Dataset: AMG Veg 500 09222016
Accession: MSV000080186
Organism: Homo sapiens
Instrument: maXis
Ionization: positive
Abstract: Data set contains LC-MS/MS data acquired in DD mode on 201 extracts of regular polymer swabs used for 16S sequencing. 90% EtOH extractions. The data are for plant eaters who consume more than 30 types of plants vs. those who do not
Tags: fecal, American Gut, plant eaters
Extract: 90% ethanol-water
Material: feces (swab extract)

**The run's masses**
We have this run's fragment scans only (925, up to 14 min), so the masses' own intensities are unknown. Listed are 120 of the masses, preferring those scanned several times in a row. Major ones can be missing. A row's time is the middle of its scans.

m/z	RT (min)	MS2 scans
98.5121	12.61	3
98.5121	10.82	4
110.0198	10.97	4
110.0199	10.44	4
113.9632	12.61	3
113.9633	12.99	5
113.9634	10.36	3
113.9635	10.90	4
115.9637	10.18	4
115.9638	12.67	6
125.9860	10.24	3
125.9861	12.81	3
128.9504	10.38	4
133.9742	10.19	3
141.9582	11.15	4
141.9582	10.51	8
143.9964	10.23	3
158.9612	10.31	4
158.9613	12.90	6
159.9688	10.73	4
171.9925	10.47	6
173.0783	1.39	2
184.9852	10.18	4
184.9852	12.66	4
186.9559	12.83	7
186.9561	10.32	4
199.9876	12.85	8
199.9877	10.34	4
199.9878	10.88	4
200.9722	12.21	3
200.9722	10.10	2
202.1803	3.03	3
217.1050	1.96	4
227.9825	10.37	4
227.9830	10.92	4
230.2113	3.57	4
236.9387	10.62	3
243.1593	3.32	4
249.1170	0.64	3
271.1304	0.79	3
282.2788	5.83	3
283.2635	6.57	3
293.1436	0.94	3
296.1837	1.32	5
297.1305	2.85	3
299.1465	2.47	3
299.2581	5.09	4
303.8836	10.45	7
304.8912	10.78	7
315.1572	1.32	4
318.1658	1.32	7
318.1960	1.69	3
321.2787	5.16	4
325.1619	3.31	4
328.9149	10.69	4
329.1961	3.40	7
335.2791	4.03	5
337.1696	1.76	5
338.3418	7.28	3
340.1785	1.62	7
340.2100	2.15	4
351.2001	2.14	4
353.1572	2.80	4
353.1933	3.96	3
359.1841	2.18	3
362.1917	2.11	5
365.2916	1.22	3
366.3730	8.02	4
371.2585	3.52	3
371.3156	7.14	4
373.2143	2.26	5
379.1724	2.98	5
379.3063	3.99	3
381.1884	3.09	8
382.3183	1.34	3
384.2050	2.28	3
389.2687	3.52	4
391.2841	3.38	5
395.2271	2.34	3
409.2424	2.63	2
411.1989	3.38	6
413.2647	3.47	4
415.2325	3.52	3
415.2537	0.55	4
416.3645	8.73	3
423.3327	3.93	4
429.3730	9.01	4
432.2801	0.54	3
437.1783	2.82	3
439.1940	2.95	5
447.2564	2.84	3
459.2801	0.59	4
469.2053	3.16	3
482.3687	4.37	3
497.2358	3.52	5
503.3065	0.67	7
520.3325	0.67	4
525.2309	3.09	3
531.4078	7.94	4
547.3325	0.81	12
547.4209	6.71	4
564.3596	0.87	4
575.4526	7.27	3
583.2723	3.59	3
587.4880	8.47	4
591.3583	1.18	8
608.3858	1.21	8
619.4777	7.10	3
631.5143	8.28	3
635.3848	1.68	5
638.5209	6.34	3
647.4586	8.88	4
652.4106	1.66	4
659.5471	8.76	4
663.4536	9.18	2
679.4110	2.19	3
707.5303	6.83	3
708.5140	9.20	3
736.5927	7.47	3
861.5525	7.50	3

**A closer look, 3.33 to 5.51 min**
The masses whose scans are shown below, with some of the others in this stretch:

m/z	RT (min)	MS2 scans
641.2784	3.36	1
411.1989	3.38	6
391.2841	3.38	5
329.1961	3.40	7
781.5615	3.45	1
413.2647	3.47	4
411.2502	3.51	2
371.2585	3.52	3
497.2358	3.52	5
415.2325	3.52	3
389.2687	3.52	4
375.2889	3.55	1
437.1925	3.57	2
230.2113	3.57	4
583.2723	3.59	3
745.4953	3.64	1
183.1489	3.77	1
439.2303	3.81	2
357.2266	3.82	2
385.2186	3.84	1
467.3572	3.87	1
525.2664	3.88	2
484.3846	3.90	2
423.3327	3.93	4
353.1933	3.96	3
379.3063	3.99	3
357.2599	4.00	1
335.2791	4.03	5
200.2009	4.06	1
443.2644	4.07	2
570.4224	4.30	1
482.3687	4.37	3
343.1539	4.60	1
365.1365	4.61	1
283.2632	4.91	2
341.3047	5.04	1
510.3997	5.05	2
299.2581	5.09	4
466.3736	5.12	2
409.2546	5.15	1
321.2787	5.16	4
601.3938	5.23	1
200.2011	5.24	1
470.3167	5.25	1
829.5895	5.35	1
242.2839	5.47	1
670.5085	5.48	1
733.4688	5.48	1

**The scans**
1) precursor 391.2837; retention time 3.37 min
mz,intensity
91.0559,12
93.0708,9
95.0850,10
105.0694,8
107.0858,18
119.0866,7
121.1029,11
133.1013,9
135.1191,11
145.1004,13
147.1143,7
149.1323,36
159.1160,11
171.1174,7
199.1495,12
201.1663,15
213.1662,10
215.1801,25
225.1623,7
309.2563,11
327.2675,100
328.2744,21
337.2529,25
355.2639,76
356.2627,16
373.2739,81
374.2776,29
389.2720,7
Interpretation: Ion C24H39O4+, likely [M+H]+ of C24H38O4; structure open. (p = 0.94).
Possible structures for C24H38O4 [M+H]+ (probability):
  12-Ketolithocholic acid, CC(CCC(=O)O)C1CCC2C3CCC4CC(O)CCC4(C)C3CC(=O)C12C, p=20%
  3beta-Hydroxy-11-oxo-5beta-cholan-24-oic Acid, CC(CCC(=O)O)C1CCC2C3CCC4CC(O)CCC4(C)C3C(=O)CC12C, p=6%
  3a,7k-chenodeoxy-cholic-acid, CC(CCC(=O)O)C1CCC2C3C(=O)CC4CC(O)CCC4(C)C3CCC12C, p=6%
  7beta-Hydroxy-12-oxo-5beta-cholan-24-oic Acid, CC(CCC(=O)O)C1CCC2C3C(O)CC4CCCCC4(C)C3CC(=O)C12C, p=3%
  none of these, p=65%
Peaks:
  373.2739 C24H37O3+
  355.2639 C24H35O2+
  337.2529 C24H33O+
  328.2744 C23H36O+•
  327.2675 C23H35O+
  309.2563 C23H33+
  215.1801 C16H23+
  159.1160 C12H15+
  149.1323 C11H17+
  145.1004 C11H13+
  133.1013 C10H13+
  107.0858 C8H11+
  105.0694 C8H9+
  95.0850 C7H11+

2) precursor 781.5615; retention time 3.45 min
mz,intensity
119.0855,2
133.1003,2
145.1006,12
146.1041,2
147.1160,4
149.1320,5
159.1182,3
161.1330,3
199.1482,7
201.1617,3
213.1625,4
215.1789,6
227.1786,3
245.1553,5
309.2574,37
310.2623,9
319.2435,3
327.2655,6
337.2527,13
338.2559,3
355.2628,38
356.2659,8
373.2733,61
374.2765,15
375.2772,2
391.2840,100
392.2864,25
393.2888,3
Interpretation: Comes out with scan 1, and the two masses fit one molecule, C24H38O4, as [M+H]+ there and [2M+H]+ here. The ion is then C48H77O8+.
Peaks:
  391.2840 C24H39O4+
  373.2733 C24H37O3+
  355.2628 C24H35O2+
  337.2527 C24H33O+
  327.2655 C23H35O+
  309.2574 C23H33+
  215.1789 C16H23+
  199.1482 C15H19+
  149.1320 C11H17+
  145.1006 C11H13+

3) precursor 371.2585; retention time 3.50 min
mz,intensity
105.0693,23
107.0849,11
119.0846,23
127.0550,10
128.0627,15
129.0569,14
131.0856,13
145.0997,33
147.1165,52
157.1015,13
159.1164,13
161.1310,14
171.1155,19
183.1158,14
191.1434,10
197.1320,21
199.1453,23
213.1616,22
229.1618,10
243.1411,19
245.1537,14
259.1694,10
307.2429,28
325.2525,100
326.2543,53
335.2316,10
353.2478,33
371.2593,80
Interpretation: Ion formula C24H35O3+; adduct and structure open. (p = 1.00).
Possible structures for C24H34O3 [M+H]+ (probability):
  CC(CCC(=O)O)C1CCC2C3C=CC4C=CCCC4(C)C3CC(=O)C12C (in silico), p=10%
  3-Oxo-5beta-chola-8(14),11-dien-24-oic Acid, CC(CCC(=O)O)C1CCC2=C3CCC4CC(=O)CCC4(C)C3C=CC21C, p=4%
  none of these, p=86%
Peaks:
  371.2593 C24H35O3+ precursor
  353.2478 C24H33O2+
  325.2525 C23H33O+
  307.2429 C23H31+
  259.1694 C17H23O2+
  245.1537 C16H21O2+
  197.1320 C15H17+
  191.1434 C13H19O+
  183.1158 C14H15+
  171.1155 C13H15+
  161.1310 C12H17+
  159.1164 C12H15+
  157.1015 C12H13+
  147.1165 C11H15+
  131.0856 C10H11+
  128.0627 C10H8+•
  119.0846 C9H11+
  107.0849 C8H11+
  105.0693 C8H9+

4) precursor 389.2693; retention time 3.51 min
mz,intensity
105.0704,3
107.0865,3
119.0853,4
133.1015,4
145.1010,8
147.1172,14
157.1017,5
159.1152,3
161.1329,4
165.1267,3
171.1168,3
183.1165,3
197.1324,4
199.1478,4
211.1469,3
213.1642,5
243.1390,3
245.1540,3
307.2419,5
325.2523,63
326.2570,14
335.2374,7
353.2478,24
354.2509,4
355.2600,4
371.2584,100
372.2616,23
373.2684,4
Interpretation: [M+H]+ of C24H36O4; a weak lead is 3,12-Diketocholanic acid, CC(CCC(=O)O)C1CCC2C3CCC4CC(=O)CCC4(C)C3CC(=O)C12C or something close to it. (p = 0.51). Likely class: Steroids and steroid derivatives.
Possible structures for C24H36O4 [M+H]+ (probability):
  3,12-Diketocholanic acid, CC(CCC(=O)O)C1CCC2C3CCC4CC(=O)CCC4(C)C3CC(=O)C12C, p=32%
  7,12-Dioxo-5beta-cholan-24-oic acid, CC(CCC(=O)O)C1CCC2C3C(=O)CC4CCCCC4(C)C3CC(=O)C12C, p=5%
  none of these, p=63%
Peaks:
  371.2584 C24H35O3+
  353.2478 C24H33O2+
  335.2374 C24H31O+
  325.2523 C23H33O+
  307.2419 C23H31+
  213.1642 C16H21+
  157.1017 C12H13+
  147.1172 C11H15+
  145.1010 C11H13+
  133.1015 C10H13+
  119.0853 C9H11+

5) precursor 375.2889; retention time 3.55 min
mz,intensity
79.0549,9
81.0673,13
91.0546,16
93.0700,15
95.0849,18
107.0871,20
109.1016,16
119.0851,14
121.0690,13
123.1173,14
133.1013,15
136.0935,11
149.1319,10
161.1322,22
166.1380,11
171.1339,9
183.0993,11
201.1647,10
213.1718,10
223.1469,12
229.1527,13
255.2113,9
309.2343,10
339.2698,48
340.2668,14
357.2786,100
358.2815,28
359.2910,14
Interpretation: Ion formula C24H39O3+; adduct and structure open. (p = 1.00).
Peaks:
  357.2786 C24H37O2+
  255.2113 C19H27+
  161.1322 C12H17+
  149.1319 C11H17+
  133.1013 C10H13+
  123.1173 C9H15+
  119.0851 C9H11+
  109.1016 C8H13+
  95.0849 C7H11+
  93.0700 C7H9+
  91.0546 C7H7+
  79.0549 C6H7+

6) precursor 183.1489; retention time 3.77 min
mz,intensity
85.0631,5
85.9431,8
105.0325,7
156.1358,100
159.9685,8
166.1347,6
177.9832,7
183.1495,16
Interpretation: Ion formula C10H19N2O+; adduct and structure open. This scan alone may not settle the call. Some main peaks are unassigned, so the spectrum may be mixed.

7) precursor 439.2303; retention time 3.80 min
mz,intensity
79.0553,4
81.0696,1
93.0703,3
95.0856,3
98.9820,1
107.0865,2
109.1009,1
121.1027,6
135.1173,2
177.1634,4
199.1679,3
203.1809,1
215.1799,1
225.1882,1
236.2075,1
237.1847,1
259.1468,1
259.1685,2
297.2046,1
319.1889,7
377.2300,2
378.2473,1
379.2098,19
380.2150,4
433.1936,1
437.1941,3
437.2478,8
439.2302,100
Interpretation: Ion C21H36NaO8+, likely [M+Na]+ of C21H36O8; structure open. (p = 0.96).
Peaks:
  439.2302 C21H36NaO8+ precursor
  377.2300 C20H34NaO5+
  297.2046 C17H29O4+
  237.1847 C15H25O2+
  215.1799 C16H23+
  199.1679 C12H23O2+
  177.1634 C13H21+
  135.1173 C10H15+
  109.1009 C8H13+
  95.0856 C7H11+
  93.0703 C7H9+
  81.0696 C6H9+

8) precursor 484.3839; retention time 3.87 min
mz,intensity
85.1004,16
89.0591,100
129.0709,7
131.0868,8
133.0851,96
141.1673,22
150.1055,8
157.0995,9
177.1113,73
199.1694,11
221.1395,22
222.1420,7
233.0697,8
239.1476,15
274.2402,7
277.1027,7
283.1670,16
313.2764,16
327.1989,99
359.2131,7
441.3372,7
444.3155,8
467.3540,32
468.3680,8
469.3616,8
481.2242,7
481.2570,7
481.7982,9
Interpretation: Tentative composition C24H54NO8+. (p = 0.79).
Peaks:
  467.3540 C24H51O8+
  327.1989 C14H31O8+
  239.1476 C10H23O6+
  221.1395 C13H19NO2+•
  199.1694 C12H23O2+
  177.1113 C8H17O4+
  133.0851 C6H13O3+
  89.0591 C4H9O2+
  85.1004 C6H13+

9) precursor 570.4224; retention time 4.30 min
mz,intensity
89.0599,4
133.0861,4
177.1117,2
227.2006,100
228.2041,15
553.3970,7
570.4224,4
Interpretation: Likely CCCCCCCCCCCC(=O)OCCOCCOCCOCCOCCOCCOCCOCCO or a close isomer (C28H56O10, [M+NH4]+). (p = 0.76).
Peaks:
  570.4224 C28H60NO10+ precursor
  227.2006 C14H27O2+
  133.0861 C6H13O3+
  89.0599 C4H9O2+

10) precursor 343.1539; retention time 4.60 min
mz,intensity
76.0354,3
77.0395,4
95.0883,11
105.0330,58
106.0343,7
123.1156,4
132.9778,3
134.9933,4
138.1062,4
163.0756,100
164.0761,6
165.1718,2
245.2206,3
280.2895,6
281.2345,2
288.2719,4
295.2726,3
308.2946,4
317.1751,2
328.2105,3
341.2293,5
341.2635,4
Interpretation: [M+H]+ of C20H22O5; best candidate, uncertain: Di(propylene glycol) dibenzoate, CC(COCC(C)OC(=O)c1ccccc1)OC(=O)c1ccccc1. This scan alone may not settle the call. (p = 0.57).
Possible structures for C20H22O5 [M+H]+ (probability):
  Di(propylene glycol) dibenzoate, CC(COCC(C)OC(=O)c1ccccc1)OC(=O)c1ccccc1, p=57%
  2-(2-benzoyloxypropoxy)propyl benzoate, CC(COC(=O)c1ccccc1)OCC(C)OC(=O)c1ccccc1, p=10%
  3-(3-benzoyloxypropoxy)propyl benzoate, O=C(OCCCOCCCOC(=O)c1ccccc1)c1ccccc1, p=9%
  2-(1-benzoyloxypropan-2-yloxy)propyl benzoate, CC(COC(=O)c1ccccc1)OC(C)COC(=O)c1ccccc1, p=8%
  none of these, p=16%
Peaks:
  163.0756 C10H11O2+
  123.1156 C9H15+
  105.0330 C7H5O+

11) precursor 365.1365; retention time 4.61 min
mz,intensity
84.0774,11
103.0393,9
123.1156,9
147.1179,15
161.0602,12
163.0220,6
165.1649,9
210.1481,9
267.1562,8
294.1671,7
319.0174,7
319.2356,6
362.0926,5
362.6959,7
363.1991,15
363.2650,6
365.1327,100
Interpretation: Elutes with scan 10, and together they fit one molecule, C20H22O5, as [M+H]+ there and [M+Na]+ here. So this ion is probably C20H22NaO5+.

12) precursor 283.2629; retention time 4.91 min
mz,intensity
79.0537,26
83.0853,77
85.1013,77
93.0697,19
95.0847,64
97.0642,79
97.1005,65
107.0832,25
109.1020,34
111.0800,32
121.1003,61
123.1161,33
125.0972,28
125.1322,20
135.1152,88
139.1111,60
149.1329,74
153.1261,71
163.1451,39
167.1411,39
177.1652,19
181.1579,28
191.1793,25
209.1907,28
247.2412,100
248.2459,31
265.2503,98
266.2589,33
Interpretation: Ion formula C18H35O2+; adduct and structure open. (p = 1.00).
Peaks:
  265.2503 C18H33O+
  247.2412 C18H31+
  181.1579 C12H21O+
  153.1261 C10H17O+
  149.1329 C11H17+
  139.1111 C9H15O+
  125.1322 C9H17+
  123.1161 C9H15+
  121.1003 C9H13+
  111.0800 C7H11O+
  97.1005 C7H13+
  97.0642 C6H9O+
  95.0847 C7H11+
  93.0697 C7H9+
  85.1013 C6H13+
  83.0853 C6H11+
  79.0537 C6H7+

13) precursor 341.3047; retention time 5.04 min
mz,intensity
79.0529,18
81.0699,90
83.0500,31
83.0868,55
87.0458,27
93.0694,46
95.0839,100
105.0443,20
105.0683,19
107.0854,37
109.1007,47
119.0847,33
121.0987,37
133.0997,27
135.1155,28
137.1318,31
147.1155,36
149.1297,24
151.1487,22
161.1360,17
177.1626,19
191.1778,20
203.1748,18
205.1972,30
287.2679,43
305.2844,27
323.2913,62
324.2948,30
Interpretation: Ion formula C21H41O3+; adduct and structure open.

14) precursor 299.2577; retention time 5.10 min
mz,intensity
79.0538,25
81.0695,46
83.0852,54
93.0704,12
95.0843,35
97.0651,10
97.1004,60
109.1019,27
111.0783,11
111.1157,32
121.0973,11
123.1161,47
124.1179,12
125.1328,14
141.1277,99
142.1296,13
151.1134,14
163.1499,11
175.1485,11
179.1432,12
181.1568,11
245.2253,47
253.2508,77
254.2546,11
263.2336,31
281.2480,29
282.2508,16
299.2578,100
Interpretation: Ion formula C18H35O3+; adduct and structure open. (p = 1.00).
Peaks:
  299.2578 C18H35O3+ precursor
  281.2480 C18H33O2+
  253.2508 C17H33O+
  245.2253 C18H29+
  141.1277 C9H17O+
  125.1328 C9H17+
  123.1161 C9H15+
  111.1157 C8H15+
  97.1004 C7H13+
  97.0651 C6H9O+
  95.0843 C7H11+
  93.0704 C7H9+
  83.0852 C6H11+
  81.0695 C6H9+
  79.0538 C6H7+

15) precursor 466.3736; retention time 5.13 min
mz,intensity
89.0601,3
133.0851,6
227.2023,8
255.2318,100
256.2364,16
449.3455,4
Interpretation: [M+NH4]+ of C24H48O7; a weak lead is CCCCCCCCCCCCCC(=O)OCCOCCOCCOCCOCCO or something close to it. (p = 0.66).
Peaks:
  255.2318 C16H31O2+

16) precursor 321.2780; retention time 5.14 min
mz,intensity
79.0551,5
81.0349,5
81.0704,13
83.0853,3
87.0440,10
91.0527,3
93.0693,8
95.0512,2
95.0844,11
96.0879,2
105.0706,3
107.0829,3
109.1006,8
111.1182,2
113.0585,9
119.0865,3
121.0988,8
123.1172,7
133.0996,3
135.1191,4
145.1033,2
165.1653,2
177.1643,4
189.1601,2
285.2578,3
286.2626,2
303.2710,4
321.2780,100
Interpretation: Ion formula C21H37O2+; adduct and structure open. (p = 1.00).
Peaks:
  321.2780 C21H37O2+ precursor
  285.2578 C21H33+
  177.1643 C13H21+
  123.1172 C9H15+
  113.0585 C6H9O2+
  109.1006 C8H13+
  95.0844 C7H11+
  93.0693 C7H9+
  87.0440 C4H7O2+
  83.0853 C6H11+
  81.0704 C6H9+

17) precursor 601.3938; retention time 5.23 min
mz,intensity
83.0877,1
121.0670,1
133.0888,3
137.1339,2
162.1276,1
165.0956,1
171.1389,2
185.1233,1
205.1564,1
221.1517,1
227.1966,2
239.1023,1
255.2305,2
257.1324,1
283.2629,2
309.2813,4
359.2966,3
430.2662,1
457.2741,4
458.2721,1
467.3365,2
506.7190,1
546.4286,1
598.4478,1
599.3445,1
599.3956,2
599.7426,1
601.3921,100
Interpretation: Tentative composition C36H57O5S+. This scan alone may not settle the call.

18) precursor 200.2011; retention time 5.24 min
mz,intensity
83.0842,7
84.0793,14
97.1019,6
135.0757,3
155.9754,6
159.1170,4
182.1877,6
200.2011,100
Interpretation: Ion formula C12H26NO+; adduct and structure open. This scan alone may not settle the call.

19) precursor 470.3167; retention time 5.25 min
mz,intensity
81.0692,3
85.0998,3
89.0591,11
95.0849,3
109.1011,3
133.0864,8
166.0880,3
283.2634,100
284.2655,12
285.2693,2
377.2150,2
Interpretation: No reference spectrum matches. No formula scored well. Low-mass fragments fit 133.0864 C6H13O3+, 89.0591 C4H9O2+.

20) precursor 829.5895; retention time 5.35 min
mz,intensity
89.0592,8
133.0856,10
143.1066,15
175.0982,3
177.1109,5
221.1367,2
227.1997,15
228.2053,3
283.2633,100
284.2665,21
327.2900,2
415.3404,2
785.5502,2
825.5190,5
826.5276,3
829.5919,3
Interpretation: [M+H]+ of C42H84O15; a weak lead is CCCCCCCCCCCCCCCC(=O)OCCOCCOCCOCCOCCOCCOCCOCCOCCOCCOCCOCCOCCO or something close to it. This scan alone may not settle the call. (p = 0.60).
Peaks:
  829.5919 C42H85O15+ precursor
  283.2633 C18H35O2+
  227.1997 C14H27O2+
  177.1109 C8H17O4+
  143.1066 C8H15O2+
  133.0856 C6H13O3+
  89.0592 C4H9O2+

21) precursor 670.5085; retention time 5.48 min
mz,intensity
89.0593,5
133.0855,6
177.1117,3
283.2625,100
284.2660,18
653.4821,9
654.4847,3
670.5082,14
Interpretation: Likely CCCCCCCCCCCCCCCC(=O)OCCOCCOCCOCCOCCOCCOCCOCCOCCO or a close isomer (C34H68O11, [M+NH4]+). (p = 0.71).
Peaks:
  670.5082 C34H72NO11+ precursor
  653.4821 C34H69O11+
  283.2625 C18H35O2+
  133.0855 C6H13O3+
  89.0593 C4H9O2+

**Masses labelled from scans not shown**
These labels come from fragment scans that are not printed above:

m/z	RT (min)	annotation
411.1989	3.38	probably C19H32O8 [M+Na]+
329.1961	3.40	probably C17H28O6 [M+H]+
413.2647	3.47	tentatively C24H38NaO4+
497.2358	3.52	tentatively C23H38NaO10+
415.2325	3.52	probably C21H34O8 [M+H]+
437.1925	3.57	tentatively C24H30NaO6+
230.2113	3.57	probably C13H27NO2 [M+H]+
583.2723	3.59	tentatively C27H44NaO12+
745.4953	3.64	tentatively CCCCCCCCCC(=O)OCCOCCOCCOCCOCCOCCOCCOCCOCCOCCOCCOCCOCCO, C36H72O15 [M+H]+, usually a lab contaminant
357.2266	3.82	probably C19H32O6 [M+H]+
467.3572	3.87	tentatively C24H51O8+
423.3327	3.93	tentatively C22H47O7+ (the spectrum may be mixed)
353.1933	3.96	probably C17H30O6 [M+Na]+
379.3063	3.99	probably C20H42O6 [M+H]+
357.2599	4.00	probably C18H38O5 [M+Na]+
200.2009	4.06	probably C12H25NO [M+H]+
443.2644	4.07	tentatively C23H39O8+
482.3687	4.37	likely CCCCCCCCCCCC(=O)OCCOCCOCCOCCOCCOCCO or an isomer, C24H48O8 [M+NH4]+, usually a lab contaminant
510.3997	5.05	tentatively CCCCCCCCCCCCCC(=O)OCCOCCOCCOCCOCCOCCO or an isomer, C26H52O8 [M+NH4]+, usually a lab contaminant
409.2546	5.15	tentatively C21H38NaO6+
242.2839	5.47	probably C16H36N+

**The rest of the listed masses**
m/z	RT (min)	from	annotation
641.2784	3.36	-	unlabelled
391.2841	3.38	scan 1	probably C24H38O4 [M+H]+
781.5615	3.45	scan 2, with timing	probably [2M+H]+ of the molecule that gives 391.2841 (C24H38O4)
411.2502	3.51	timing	probably [M+Na]+ of the molecule that gives 389.2687 (tentatively 3,12-Diketocholanic acid or an isomer)
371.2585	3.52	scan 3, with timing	probably [M+H-H2O]+ of the molecule that gives 389.2687 (tentatively 3,12-Diketocholanic acid or an isomer)
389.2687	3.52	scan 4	tentatively 3,12-Diketocholanic acid or an isomer, C24H36O4 [M+H]+
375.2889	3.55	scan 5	C24H39O3+
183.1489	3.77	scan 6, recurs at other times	probably C10H19N2O+ (the spectrum may be mixed) (perhaps background, or a peak's tail)
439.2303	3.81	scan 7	probably C21H36O8 [M+Na]+
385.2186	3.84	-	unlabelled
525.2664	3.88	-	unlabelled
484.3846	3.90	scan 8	tentatively C24H54NO8+
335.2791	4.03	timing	probably [M+H]+ of the molecule that gives 357.2599 (C18H38O5)
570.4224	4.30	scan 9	likely CCCCCCCCCCCC(=O)OCCOCCOCCOCCOCCOCCOCCOCCO or an isomer, C28H56O10 [M+NH4]+, usually a lab contaminant
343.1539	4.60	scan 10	tentatively Di(propylene glycol) dibenzoate, C20H22O5 [M+H]+, usually a lab contaminant
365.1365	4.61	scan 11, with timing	probably [M+Na]+ of the molecule that gives 343.1539 (tentatively Di(propylene glycol) dibenzoate), usually a lab contaminant
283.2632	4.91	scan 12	C18H35O2+
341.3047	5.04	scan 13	probably C21H41O3+
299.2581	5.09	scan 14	C18H35O3+
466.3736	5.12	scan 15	tentatively CCCCCCCCCCCCCC(=O)OCCOCCOCCOCCOCCO or an isomer, C24H48O7 [M+NH4]+, usually a lab contaminant
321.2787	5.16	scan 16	C21H37O2+
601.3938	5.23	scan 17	tentatively C36H57O5S+
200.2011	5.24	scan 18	probably C12H26NO+
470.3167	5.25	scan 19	unlabelled
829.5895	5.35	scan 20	tentatively CCCCCCCCCCCCCCCC(=O)OCCOCCOCCOCCOCCOCCOCCOCCOCCOCCOCCOCCOCCO or an isomer, C42H84O15 [M+H]+, usually a lab contaminant
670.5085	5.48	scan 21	likely CCCCCCCCCCCCCCCC(=O)OCCOCCOCCOCCOCCOCCOCCOCCOCCO or an isomer, C34H68O11 [M+NH4]+, usually a lab contaminant
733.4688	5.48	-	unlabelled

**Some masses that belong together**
- At 3.38 min, 2 masses probably come from one molecule, C24H38O4: 391.2841 [M+H]+ and 781.5615 [2M+H]+.
- At 3.52 min, 3 masses probably come from one molecule, tentatively 3,12-Diketocholanic acid or an isomer (C24H36O4): 389.2687 [M+H]+, 411.2502 [M+Na]+ and 371.2585 [M+H-H2O]+.
- At 4.00 min, 2 masses probably come from one molecule, C18H38O5: 357.2599 [M+Na]+ and 335.2791 [M+H]+.
- At 4.60 min, 2 masses probably come from one molecule, tentatively Di(propylene glycol) dibenzoate (C20H22O5), usually a lab contaminant: 343.1539 [M+H]+ and 365.1365 [M+Na]+.